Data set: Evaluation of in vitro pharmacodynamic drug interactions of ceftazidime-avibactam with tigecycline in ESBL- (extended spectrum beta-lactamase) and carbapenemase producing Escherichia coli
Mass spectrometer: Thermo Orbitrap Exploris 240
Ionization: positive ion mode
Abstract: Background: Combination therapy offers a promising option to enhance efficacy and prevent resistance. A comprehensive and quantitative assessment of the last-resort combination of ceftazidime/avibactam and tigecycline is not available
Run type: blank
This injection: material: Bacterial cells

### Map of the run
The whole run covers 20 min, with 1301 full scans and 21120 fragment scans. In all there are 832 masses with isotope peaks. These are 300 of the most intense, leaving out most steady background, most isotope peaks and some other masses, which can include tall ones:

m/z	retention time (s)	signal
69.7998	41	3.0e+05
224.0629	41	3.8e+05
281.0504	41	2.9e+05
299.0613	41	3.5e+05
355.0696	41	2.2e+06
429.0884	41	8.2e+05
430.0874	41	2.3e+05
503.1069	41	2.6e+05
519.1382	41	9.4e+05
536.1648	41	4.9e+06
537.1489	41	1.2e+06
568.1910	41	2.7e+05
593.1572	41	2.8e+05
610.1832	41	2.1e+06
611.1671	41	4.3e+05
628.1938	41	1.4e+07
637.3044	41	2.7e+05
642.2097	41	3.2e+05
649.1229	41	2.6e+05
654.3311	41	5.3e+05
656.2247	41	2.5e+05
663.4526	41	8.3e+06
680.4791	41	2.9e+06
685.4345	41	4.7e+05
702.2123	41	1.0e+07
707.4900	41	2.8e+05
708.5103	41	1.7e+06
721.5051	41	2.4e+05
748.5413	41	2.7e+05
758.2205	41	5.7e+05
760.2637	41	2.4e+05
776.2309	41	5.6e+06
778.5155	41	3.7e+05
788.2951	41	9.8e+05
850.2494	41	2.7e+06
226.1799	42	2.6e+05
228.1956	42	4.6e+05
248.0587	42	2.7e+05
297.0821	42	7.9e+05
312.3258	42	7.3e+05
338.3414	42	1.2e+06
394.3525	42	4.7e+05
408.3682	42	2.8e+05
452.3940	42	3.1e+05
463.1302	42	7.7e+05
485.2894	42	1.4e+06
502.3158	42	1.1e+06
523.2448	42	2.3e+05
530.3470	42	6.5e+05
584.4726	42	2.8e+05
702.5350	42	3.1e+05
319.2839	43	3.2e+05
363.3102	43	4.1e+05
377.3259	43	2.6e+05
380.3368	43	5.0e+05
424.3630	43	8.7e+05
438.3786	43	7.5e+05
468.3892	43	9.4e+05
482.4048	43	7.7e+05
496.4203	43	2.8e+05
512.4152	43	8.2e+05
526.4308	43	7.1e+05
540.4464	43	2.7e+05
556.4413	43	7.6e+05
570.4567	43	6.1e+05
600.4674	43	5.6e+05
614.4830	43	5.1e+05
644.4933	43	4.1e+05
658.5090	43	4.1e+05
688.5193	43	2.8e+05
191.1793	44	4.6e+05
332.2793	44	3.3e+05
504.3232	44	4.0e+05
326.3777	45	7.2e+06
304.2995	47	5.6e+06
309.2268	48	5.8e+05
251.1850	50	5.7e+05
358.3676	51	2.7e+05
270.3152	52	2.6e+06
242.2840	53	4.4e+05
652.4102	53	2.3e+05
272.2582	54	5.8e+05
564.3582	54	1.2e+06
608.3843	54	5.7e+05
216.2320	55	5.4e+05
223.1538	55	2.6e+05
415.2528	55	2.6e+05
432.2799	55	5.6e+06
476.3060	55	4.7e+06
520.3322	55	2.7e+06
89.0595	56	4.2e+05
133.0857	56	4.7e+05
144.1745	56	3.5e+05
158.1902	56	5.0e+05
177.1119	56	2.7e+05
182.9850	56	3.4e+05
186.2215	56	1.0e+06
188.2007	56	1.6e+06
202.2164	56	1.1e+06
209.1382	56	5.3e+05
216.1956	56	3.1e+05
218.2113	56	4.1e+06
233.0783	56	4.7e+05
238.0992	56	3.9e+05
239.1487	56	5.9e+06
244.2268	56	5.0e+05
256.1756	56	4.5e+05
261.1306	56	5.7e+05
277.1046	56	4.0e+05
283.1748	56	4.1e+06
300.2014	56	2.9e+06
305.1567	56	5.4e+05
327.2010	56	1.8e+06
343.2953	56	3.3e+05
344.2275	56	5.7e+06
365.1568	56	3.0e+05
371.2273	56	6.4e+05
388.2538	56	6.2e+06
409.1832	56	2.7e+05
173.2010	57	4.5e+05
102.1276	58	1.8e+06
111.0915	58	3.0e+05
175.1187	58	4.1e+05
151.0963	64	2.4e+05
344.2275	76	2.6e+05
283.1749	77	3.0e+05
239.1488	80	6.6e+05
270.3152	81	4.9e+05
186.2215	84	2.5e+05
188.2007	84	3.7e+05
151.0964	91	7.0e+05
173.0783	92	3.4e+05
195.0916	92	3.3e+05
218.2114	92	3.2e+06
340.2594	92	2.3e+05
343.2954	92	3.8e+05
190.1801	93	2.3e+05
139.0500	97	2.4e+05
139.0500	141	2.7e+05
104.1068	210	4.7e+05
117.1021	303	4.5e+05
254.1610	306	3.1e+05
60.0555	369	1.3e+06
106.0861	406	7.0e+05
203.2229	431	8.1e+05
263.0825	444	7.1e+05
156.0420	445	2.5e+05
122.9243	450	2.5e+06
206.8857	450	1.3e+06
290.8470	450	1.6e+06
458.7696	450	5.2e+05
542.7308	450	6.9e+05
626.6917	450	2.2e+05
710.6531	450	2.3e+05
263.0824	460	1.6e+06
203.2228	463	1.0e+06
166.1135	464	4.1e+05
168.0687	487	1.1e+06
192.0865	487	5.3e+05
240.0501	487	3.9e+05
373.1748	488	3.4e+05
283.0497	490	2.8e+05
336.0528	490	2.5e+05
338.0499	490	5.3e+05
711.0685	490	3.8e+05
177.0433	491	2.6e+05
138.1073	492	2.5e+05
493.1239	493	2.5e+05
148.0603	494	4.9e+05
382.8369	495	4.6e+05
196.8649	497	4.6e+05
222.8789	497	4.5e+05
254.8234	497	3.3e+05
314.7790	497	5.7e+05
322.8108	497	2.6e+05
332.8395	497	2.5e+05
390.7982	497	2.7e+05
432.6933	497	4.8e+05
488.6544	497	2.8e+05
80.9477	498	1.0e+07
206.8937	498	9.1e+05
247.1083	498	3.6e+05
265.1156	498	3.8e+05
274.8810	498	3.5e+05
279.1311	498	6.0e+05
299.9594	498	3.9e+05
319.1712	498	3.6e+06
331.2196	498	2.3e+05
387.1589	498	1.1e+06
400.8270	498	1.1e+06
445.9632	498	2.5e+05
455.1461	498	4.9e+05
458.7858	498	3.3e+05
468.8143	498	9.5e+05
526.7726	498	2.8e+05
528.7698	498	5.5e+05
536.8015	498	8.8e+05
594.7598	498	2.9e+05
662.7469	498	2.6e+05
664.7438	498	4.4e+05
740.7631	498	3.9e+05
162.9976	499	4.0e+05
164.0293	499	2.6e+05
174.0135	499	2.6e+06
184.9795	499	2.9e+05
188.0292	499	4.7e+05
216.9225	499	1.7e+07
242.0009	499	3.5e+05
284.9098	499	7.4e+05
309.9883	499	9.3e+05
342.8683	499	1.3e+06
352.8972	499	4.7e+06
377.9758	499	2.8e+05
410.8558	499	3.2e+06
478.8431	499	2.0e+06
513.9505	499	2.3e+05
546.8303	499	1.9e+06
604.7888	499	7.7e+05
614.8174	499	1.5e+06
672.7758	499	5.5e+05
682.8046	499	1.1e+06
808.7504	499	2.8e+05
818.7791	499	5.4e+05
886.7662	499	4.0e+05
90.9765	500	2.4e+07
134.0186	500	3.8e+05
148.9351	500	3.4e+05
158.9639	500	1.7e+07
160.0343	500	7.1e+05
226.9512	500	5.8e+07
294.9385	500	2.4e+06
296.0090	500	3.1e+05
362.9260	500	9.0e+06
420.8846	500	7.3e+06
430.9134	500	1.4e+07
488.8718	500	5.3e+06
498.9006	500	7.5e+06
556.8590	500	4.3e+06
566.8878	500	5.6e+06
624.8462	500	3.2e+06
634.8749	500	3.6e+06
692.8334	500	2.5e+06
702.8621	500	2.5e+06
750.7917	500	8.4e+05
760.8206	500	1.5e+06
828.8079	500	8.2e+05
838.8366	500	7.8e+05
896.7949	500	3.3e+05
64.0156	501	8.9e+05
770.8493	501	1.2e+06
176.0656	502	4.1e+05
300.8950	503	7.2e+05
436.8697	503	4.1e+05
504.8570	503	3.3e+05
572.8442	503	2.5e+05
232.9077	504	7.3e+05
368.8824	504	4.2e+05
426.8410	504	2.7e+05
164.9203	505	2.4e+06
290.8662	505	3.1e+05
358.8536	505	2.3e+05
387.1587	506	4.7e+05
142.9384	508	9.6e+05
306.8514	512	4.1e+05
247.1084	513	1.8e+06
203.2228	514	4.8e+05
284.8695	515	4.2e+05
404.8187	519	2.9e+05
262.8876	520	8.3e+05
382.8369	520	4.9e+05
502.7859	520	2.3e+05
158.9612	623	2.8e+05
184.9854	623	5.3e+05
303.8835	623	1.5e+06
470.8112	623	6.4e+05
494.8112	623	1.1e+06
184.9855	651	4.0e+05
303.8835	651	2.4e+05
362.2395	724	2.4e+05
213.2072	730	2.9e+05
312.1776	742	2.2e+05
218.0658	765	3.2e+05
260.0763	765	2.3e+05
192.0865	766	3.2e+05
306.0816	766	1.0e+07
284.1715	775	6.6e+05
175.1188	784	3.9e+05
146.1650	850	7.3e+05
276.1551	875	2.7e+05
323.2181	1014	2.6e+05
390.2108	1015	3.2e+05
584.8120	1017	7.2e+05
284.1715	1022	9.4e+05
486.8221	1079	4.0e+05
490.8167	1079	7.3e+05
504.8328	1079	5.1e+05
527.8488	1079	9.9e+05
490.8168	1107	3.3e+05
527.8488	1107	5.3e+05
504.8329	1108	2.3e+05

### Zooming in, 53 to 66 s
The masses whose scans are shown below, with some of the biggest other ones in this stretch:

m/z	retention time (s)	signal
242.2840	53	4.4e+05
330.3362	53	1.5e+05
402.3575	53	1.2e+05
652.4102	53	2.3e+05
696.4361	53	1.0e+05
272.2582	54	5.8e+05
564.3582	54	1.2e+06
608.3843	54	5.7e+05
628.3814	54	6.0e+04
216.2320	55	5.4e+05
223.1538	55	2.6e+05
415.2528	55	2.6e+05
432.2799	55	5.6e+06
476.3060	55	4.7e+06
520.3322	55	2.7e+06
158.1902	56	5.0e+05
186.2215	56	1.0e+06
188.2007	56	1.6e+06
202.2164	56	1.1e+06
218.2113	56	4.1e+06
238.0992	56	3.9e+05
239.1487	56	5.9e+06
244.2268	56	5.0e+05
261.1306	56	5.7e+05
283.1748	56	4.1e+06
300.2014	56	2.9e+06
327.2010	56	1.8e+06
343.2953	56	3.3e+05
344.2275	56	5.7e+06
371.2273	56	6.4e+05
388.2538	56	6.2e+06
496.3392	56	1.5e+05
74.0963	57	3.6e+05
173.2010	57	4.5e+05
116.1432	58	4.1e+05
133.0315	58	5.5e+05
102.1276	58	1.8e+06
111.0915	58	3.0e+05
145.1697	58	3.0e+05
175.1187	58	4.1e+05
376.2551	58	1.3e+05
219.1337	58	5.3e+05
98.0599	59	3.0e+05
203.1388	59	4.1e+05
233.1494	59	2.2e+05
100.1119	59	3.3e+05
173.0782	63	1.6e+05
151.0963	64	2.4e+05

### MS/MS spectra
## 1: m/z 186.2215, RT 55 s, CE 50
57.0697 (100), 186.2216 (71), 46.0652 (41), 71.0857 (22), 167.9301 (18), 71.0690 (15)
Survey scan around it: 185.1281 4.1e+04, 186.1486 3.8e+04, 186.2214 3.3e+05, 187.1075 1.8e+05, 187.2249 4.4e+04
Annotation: The ion is C12H28N+. Confidence 1.00. Likely class: Organonitrogen compounds.
Peak assignments:
  46.0652 = C2H8N+
  57.0697 = C4H9+
  71.0857 = C5H11+
  186.2216 = C12H28N+ (precursor)

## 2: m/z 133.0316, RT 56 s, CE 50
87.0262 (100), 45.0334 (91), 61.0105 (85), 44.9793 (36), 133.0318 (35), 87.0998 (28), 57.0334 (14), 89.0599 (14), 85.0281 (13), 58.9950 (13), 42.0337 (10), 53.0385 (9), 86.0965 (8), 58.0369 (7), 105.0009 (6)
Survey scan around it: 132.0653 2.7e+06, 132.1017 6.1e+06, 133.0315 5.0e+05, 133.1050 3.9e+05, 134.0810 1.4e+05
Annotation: C5H9O2S+; most likely C5H8O2S as [M+H]+. No structure assigned. Confidence 0.91.
Peak assignments:
  44.9793 = CHS+ (loss of C4H8O2)
  45.0334 = C2H5O+ (loss of C3H4OS)
  53.0385 = C4H5+ (loss of CH4O2S)
  57.0334 = C3H5O+ (loss of C2H4OS)
  58.9950 = C2H3S+ (loss of C3H6O2)
  61.0105 = C2H5S+ (loss of C3H4O2)
  85.0281 = C4H5O2+ (loss of CH4S)
  87.0262 = C4H7S+ (loss of CH2O2)
  89.0599 = C4H9O2+ (loss of CS)
  105.0009 = C3H5O2S+ (loss of C2H4)
  133.0318 = C5H9O2S+ (precursor)
Ranked candidates for C5H8O2S [M+H]+:
  3-methylsulfanyloxolan-2-one, CSC1CCOC1=O 0.11
  something else 0.89

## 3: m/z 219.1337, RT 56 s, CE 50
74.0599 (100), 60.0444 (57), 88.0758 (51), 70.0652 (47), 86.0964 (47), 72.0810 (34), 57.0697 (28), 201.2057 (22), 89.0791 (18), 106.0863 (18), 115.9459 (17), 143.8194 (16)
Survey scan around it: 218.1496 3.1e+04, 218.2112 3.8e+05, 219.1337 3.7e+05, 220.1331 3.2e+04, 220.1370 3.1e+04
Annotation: The ion is C9H19N2O4+. Confidence 1.00. Likely class: Carboxylic acids and derivatives.
Peak assignments:
  57.0697 = C4H9+
  60.0444 = C2H6NO+
  70.0652 = C4H8N+
  72.0810 = C4H10N+
  74.0599 = C3H8NO+
  86.0964 = C5H12N+
  88.0758 = C4H10NO+
  106.0863 = C4H12NO2+

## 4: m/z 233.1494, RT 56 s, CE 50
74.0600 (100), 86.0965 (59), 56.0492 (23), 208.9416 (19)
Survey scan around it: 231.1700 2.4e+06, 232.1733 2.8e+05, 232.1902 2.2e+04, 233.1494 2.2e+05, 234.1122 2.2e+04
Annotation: C10H21N2O4+; most likely C10H20N2O4 as [M+H]+. No structure assigned. Confidence 0.99. Likely class: Carboxylic acids and derivatives.
Peak assignments:
  56.0492 = C3H6N+
  74.0600 = C3H8NO+
  86.0965 = C5H12N+
Ranked candidates for C10H20N2O4 [M+H]+:
  Threonylleucine, CC(C)CC(NC(=O)C(N)C(C)O)C(=O)O 0.11
  Thr-Ile, CCC(C)C(NC(=O)C(N)C(C)O)C(=O)O 0.05
  something else 0.84

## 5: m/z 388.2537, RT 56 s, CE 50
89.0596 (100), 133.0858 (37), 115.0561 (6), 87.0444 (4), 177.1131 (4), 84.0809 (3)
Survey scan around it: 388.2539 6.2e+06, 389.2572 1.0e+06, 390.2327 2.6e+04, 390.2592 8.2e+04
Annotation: C16H34O9, seen as [M+NH4]+; assigned to Octaethylene glycol, OCCOCCOCCOCCOCCOCCOCCOCCO. Confidence 0.91. Likely class: Organooxygen compounds.
Peak assignments:
  87.0444 = C4H7O2+
  89.0596 = C4H9O2+ (piece *CCOCCO)
  133.0858 = C6H13O3+ (piece *CCOCCOCCO)
Ranked candidates for C16H34O9 [M+NH4]+:
  Octaethylene glycol, OCCOCCOCCOCCOCCOCCOCCOCCO 0.91
  something else 0.09

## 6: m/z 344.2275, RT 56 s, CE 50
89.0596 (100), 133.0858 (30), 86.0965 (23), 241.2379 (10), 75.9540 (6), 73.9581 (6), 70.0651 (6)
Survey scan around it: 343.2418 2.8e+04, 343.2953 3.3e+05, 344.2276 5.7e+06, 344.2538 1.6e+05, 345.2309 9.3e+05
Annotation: The ion is C14H34NO8+. Confidence 0.99. Likely class: Organooxygen compounds.
Peak assignments:
  89.0596 = C4H9O2+
  133.0858 = C6H13O3+

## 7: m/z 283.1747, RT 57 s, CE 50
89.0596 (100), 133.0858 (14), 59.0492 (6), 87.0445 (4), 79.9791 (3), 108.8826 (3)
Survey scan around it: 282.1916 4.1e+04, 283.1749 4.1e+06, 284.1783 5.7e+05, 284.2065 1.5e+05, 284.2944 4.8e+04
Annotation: [M+H]+ of C12H26O7, probably Hexaethylene glycol, OCCOCCOCCOCCOCCOCCO. Confidence 0.81. Likely class: Organooxygen compounds.
Peak assignments:
  59.0492 = C3H7O+
  89.0596 = C4H9O2+ (piece *CCOCCO)
  133.0858 = C6H13O3+ (piece *CCOCCOCCO)
Ranked candidates for C12H26O7 [M+H]+:
  Hexaethylene glycol, OCCOCCOCCOCCOCCOCCO 0.81
  something else 0.19

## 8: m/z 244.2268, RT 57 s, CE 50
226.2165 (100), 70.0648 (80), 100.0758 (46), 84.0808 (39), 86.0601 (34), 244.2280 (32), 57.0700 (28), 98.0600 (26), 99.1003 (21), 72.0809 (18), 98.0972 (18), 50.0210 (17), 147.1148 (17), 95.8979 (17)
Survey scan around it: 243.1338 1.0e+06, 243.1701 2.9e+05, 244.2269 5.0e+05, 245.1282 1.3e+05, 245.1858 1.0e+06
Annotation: C14H30NO2+; most likely C14H29NO2 as [M+H]+. No structure assigned. Confidence 0.74.
Peak assignments:
  57.0700 = C4H9+
  70.0648 = C4H8N+
  72.0809 = C4H10N+
  84.0808 = C5H10N+
  86.0601 = C4H8NO+
  98.0600 = C5H8NO+
  98.0972 = C6H12N+
  100.0758 = C5H10NO+
  226.2165 = C14H28NO+ (loss of H2O)
  244.2280 = C14H30NO2+ (precursor)

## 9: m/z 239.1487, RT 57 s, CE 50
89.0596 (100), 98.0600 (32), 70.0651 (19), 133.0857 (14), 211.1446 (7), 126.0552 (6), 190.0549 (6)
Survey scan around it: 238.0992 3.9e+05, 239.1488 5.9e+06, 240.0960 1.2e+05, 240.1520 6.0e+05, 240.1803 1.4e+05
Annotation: By mass alone: 133.0857 C6H13O3+, 126.0552 C6H8NO2+, 98.0600 C5H8NO+, 89.0596 C4H9O2+, 70.0651 C4H8N+. Commonly read as 89.0596 (polyethylene glycol unit), 70.0651 (proline immonium), though other structures fit.

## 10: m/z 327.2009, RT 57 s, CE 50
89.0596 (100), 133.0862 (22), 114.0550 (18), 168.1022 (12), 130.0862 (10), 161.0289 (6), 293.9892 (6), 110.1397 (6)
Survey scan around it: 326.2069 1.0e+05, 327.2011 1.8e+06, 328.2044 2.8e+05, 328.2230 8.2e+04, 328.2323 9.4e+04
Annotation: Appears at about the same time as scan 6, and the two masses fit one molecule, C14H30O8, as [M+NH4]+ there and [M+H]+ here. Tentatively heptaethylene glycol, OCCOCCOCCOCCOCCOCCOCCO (C14H30O8, [M+H]+). Confidence 0.64. Likely class: Organooxygen compounds.
Peak assignments:
  89.0596 = C4H9O2+
  133.0862 = C6H13O3+
Ranked candidates for C14H30O8 [M+H]+:
  heptaethylene glycol, OCCOCCOCCOCCOCCOCCOCCO 0.64
  something else 0.36

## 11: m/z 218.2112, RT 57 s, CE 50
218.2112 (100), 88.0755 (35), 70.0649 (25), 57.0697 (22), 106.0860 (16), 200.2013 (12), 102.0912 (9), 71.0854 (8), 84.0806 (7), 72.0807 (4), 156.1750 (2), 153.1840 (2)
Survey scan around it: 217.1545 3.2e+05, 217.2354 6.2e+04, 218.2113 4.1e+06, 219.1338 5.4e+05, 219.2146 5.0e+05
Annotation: Tentatively 2-[2-hydroxyethyl(octyl)amino]ethanol, CCCCCCCCN(CCO)CCO (C12H27NO2, [M+H]+). Confidence 0.59. Likely class: Organonitrogen compounds.
Peak assignments:
  57.0697 = C4H9+
  70.0649 = C4H8N+
  71.0854 = C5H11+
  72.0807 = C4H10N+
  84.0806 = C5H10N+
  88.0755 = C4H10NO+
  102.0912 = C5H12NO+
  106.0860 = C4H12NO2+
  156.1750 = C10H22N+ (loss of C2H6O2)
  200.2013 = C12H26NO+ (loss of H2O)
  218.2112 = C12H28NO2+ (precursor)
Ranked candidates:
  2-[2-hydroxyethyl(octyl)amino]ethanol, CCCCCCCCN(CCO)CCO as [M+H]+ 0.59
  Dodecanoic acid, CCCCCCCCCCCC(=O)O as [M+NH4]+ 0.07
  something else 0.34

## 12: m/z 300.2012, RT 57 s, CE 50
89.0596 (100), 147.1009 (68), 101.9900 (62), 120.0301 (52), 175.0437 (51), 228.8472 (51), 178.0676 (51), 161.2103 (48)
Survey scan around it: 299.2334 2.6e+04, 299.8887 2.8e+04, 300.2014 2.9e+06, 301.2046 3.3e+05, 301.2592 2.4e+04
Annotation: Elutes with scan 7, and the two masses fit one molecule, C12H26O7, as [M+H]+ there and [M+NH4]+ here. So this ion is probably C12H30NO7+.

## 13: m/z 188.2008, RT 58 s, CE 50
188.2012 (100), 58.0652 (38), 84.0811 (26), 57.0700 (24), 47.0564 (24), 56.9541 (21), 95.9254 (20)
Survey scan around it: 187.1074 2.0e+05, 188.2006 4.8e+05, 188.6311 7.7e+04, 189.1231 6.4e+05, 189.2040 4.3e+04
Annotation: C11H26NO+; most likely C11H25NO as [M+H]+. No structure assigned. Confidence 0.95.
Peak assignments:
  57.0700 = C4H9+
  58.0652 = C3H8N+
  84.0811 = C5H10N+
  188.2012 = C11H26NO+ (precursor)
Ranked candidates for C11H25NO [M+H]+:
  CCCCC(CC)COCCCN 0.27
  3-(Octyloxy)propan-1-amine, CCCCCCCCOCCCN 0.06
  something else 0.67

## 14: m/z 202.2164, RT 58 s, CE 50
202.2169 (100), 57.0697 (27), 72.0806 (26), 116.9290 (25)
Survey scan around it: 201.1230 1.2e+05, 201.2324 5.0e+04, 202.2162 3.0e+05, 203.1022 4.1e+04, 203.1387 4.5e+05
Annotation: The ion is C12H28NO+. Confidence 0.98.
Peak assignments:
  57.0697 = C4H9+
  72.0806 = C4H10N+
  202.2169 = C12H28NO+ (precursor)

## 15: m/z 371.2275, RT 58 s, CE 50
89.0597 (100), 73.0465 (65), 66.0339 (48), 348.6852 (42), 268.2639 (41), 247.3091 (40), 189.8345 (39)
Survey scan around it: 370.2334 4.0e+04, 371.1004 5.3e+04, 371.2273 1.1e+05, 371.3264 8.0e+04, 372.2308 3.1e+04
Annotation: Best ion formula, uncertain: C16H35O9+. Another ion of the same compound would help confirm this. Much of the strong signal is not assigned to this ion. The spectrum may be mixed.

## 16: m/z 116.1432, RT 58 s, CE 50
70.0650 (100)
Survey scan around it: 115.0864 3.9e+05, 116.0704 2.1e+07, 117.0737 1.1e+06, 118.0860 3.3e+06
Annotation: Best ion formula, uncertain: C7H18N+. Much of the strong signal is not assigned to this ion. The spectrum may be mixed.

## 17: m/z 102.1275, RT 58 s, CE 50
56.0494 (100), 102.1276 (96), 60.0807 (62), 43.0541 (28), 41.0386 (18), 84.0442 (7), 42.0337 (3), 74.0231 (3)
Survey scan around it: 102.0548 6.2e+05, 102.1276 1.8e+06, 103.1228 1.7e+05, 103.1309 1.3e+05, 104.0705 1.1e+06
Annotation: The ion is C6H16N+. Confidence 1.00. Likely class: Organonitrogen compounds.
Peak assignments:
  41.0386 = C3H5+
  43.0541 = C3H7+ (loss of C3H9N)
  60.0807 = C3H10N+ (loss of C3H6)
  102.1276 = C6H16N+ (precursor)

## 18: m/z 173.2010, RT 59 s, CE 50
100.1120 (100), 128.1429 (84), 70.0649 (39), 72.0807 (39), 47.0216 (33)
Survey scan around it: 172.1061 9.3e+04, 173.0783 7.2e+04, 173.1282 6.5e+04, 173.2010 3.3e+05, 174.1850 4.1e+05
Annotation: C10H25N2+; most likely C10H24N2 as [M+H]+. No structure assigned. Confidence 0.90. Likely class: Organonitrogen compounds.
Peak assignments:
  70.0649 = C4H8N+
  72.0807 = C4H10N+
  100.1120 = C6H14N+ (loss of C4H11N)
  128.1429 = C8H18N+ (loss of C2H7N)
Ranked candidates for C10H24N2 [M+H]+:
  decan-2-ylhydrazine, CCCCCCCCC(C)NN 0.18
  something else 0.82

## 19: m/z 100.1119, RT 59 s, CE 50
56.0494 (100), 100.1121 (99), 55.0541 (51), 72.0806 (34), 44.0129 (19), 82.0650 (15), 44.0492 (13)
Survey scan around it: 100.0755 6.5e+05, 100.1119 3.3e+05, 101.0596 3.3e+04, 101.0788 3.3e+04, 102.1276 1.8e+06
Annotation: C6H14N+; most likely C6H13N as [M+H]+. No structure assigned. Confidence 0.88. The spectrum may be mixed.
Peak assignments:
  44.0492 = C2H6N+ (loss of C4H8)
  55.0541 = C4H7+ (loss of C2H7N)
  56.0494 = C3H6N+ (loss of C3H8)
  72.0806 = C4H10N+ (loss of C2H4)
  100.1121 = C6H14N+ (precursor)

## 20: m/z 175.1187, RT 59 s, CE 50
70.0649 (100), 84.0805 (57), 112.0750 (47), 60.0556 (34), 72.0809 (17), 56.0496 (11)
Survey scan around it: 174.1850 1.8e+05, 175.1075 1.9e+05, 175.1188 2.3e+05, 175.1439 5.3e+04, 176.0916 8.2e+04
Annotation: [M+H]+ of C6H14N4O2, probably Arginine, NC(N)=NCCCC(N)C(=O)O. Confidence 0.75. Likely class: Carboxylic acids and derivatives. The spectrum may be mixed.
Peak assignments:
  56.0496 = C3H6N+
  70.0649 = C4H8N+
  72.0809 = C4H10N+
  84.0805 = C5H10N+ (loss of CH5N3O2)
Ranked candidates for C6H14N4O2 [M+H]+:
  Arginine, NC(N)=NCCCC(N)C(=O)O 0.75
  something else 0.25

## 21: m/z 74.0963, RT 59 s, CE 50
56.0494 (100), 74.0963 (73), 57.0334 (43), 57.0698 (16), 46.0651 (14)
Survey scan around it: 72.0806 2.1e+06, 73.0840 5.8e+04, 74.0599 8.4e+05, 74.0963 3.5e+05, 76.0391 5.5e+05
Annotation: C4H12N+; most likely C4H11N as [M+H]+. No structure assigned. The spectrum may be mixed.

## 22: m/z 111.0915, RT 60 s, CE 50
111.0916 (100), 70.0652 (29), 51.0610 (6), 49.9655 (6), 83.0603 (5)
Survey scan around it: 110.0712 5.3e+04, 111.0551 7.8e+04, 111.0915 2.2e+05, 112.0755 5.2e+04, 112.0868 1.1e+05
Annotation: The ion is C6H11N2+. Confidence 0.99.
Peak assignments:
  70.0652 = C4H8N+ (loss of C2H3N)
  83.0603 = C4H7N2+ (loss of C2H4)
  111.0916 = C6H11N2+ (precursor)

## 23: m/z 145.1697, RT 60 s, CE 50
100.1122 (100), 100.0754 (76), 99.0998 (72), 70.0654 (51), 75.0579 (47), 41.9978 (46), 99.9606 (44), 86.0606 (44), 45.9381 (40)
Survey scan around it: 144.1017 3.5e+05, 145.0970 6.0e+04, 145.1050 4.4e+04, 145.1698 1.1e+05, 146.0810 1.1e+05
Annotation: C8H21N2+; most likely C8H20N2 as [M+H]+. No structure assigned. Much of the strong signal is not assigned to this ion. The spectrum may be mixed.

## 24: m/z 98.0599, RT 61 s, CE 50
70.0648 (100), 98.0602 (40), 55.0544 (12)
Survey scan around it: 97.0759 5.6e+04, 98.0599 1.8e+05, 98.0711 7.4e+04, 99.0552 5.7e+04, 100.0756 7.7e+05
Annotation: The ion is C5H8NO+. Confidence 1.00.
Peak assignments:
  55.0544 = C4H7+ (loss of HNCO)
  70.0648 = C4H8N+ (loss of CO)
  98.0602 = C5H8NO+ (precursor)
Ranked candidates for C5H9NO2 [M+H-H2O]+:
  Proline, O=C(O)C1CCCN1 0.14
  something else 0.86

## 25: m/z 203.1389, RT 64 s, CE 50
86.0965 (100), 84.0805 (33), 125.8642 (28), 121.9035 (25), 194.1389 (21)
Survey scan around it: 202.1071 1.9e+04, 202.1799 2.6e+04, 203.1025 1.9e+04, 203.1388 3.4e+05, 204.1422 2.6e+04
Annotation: The ion is C9H19N2O3+. Confidence 0.93.
Peak assignments:
  84.0805 = C5H10N+
  86.0965 = C5H12N+

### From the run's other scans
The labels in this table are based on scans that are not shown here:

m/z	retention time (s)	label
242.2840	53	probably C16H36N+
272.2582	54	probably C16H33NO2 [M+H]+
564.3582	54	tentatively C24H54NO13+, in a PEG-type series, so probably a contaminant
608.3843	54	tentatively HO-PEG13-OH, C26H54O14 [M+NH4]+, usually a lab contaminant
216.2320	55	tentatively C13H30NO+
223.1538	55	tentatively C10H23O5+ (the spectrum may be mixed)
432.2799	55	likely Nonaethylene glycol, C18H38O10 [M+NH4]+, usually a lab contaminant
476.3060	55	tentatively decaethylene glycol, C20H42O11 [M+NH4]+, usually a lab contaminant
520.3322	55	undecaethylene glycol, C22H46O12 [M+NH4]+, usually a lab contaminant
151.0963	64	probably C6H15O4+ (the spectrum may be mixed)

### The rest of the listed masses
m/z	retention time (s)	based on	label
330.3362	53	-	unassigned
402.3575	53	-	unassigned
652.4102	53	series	likely a PEG-type polymer or detergent, in a series with steps of C2H4O
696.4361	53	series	likely a PEG-type polymer or detergent, in a series with steps of C2H4O
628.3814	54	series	likely a PEG-type polymer or detergent, in a series with steps of C2H4O
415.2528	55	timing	probably [M+H]+ of the molecule that gives 432.2799 (likely Nonaethylene glycol), usually a lab contaminant
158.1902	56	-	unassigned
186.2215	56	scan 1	C12H28N+
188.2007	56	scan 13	probably C11H25NO [M+H]+
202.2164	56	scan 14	C12H28NO+
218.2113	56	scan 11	tentatively 2-[2-hydroxyethyl(octyl)amino]ethanol, C12H27NO2 [M+H]+, usually a lab contaminant
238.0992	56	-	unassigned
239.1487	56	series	likely a PEG-type polymer or detergent, in a series with steps of C2H4O
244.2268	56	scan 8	probably C14H29NO2 [M+H]+
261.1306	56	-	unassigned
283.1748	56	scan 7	likely Hexaethylene glycol, C12H26O7 [M+H]+, usually a lab contaminant
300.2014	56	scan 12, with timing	probably [M+NH4]+ of the molecule that gives 283.1748 (likely Hexaethylene glycol), usually a lab contaminant
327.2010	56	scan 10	tentatively heptaethylene glycol, C14H30O8 [M+H]+, usually a lab contaminant
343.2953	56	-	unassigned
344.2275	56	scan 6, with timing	probably [M+NH4]+ of the molecule that gives 327.2010 (tentatively heptaethylene glycol), usually a lab contaminant
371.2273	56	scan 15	tentatively C16H35O9+ (the spectrum may be mixed), in a PEG-type series, so probably a contaminant
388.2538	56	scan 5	Octaethylene glycol, C16H34O9 [M+NH4]+, usually a lab contaminant
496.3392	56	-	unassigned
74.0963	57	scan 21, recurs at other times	probably C4H11N [M+H]+ (the spectrum may be mixed) (perhaps background, or a peak's tail)
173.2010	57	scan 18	probably C10H24N2 [M+H]+
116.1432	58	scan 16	tentatively C7H18N+ (the spectrum may be mixed)
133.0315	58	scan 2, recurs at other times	probably C5H8O2S [M+H]+ (perhaps background, or a peak's tail)
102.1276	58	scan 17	C6H16N+
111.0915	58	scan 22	C6H11N2+
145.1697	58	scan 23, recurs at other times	probably C8H20N2 [M+H]+ (the spectrum may be mixed) (perhaps background, or a peak's tail)
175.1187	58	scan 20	likely Arginine, C6H14N4O2 [M+H]+ (the spectrum may be mixed)
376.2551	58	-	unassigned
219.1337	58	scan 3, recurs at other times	C9H19N2O4+ (perhaps background, or a peak's tail)
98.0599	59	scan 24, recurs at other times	C5H8NO+ (perhaps background, or a peak's tail)
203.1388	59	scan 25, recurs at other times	C9H19N2O3+ (perhaps background, or a peak's tail)
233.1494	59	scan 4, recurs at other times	probably C10H20N2O4 [M+H]+ (perhaps background, or a peak's tail)
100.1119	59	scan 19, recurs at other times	probably C6H13N [M+H]+ (the spectrum may be mixed) (perhaps background, or a peak's tail)
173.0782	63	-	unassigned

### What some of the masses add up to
- At 55 s, 2 masses probably come from one molecule, likely Nonaethylene glycol (C18H38O10), usually a lab contaminant: 432.2799 [M+NH4]+ and 415.2528 [M+H]+.
- At 56 s, 2 masses probably come from one molecule, likely Hexaethylene glycol (C12H26O7), usually a lab contaminant: 283.1748 [M+H]+ and 300.2014 [M+NH4]+.
- At 56 s, 2 masses probably come from one molecule, tentatively heptaethylene glycol (C14H30O8), usually a lab contaminant: 327.2010 [M+H]+ and 344.2275 [M+NH4]+.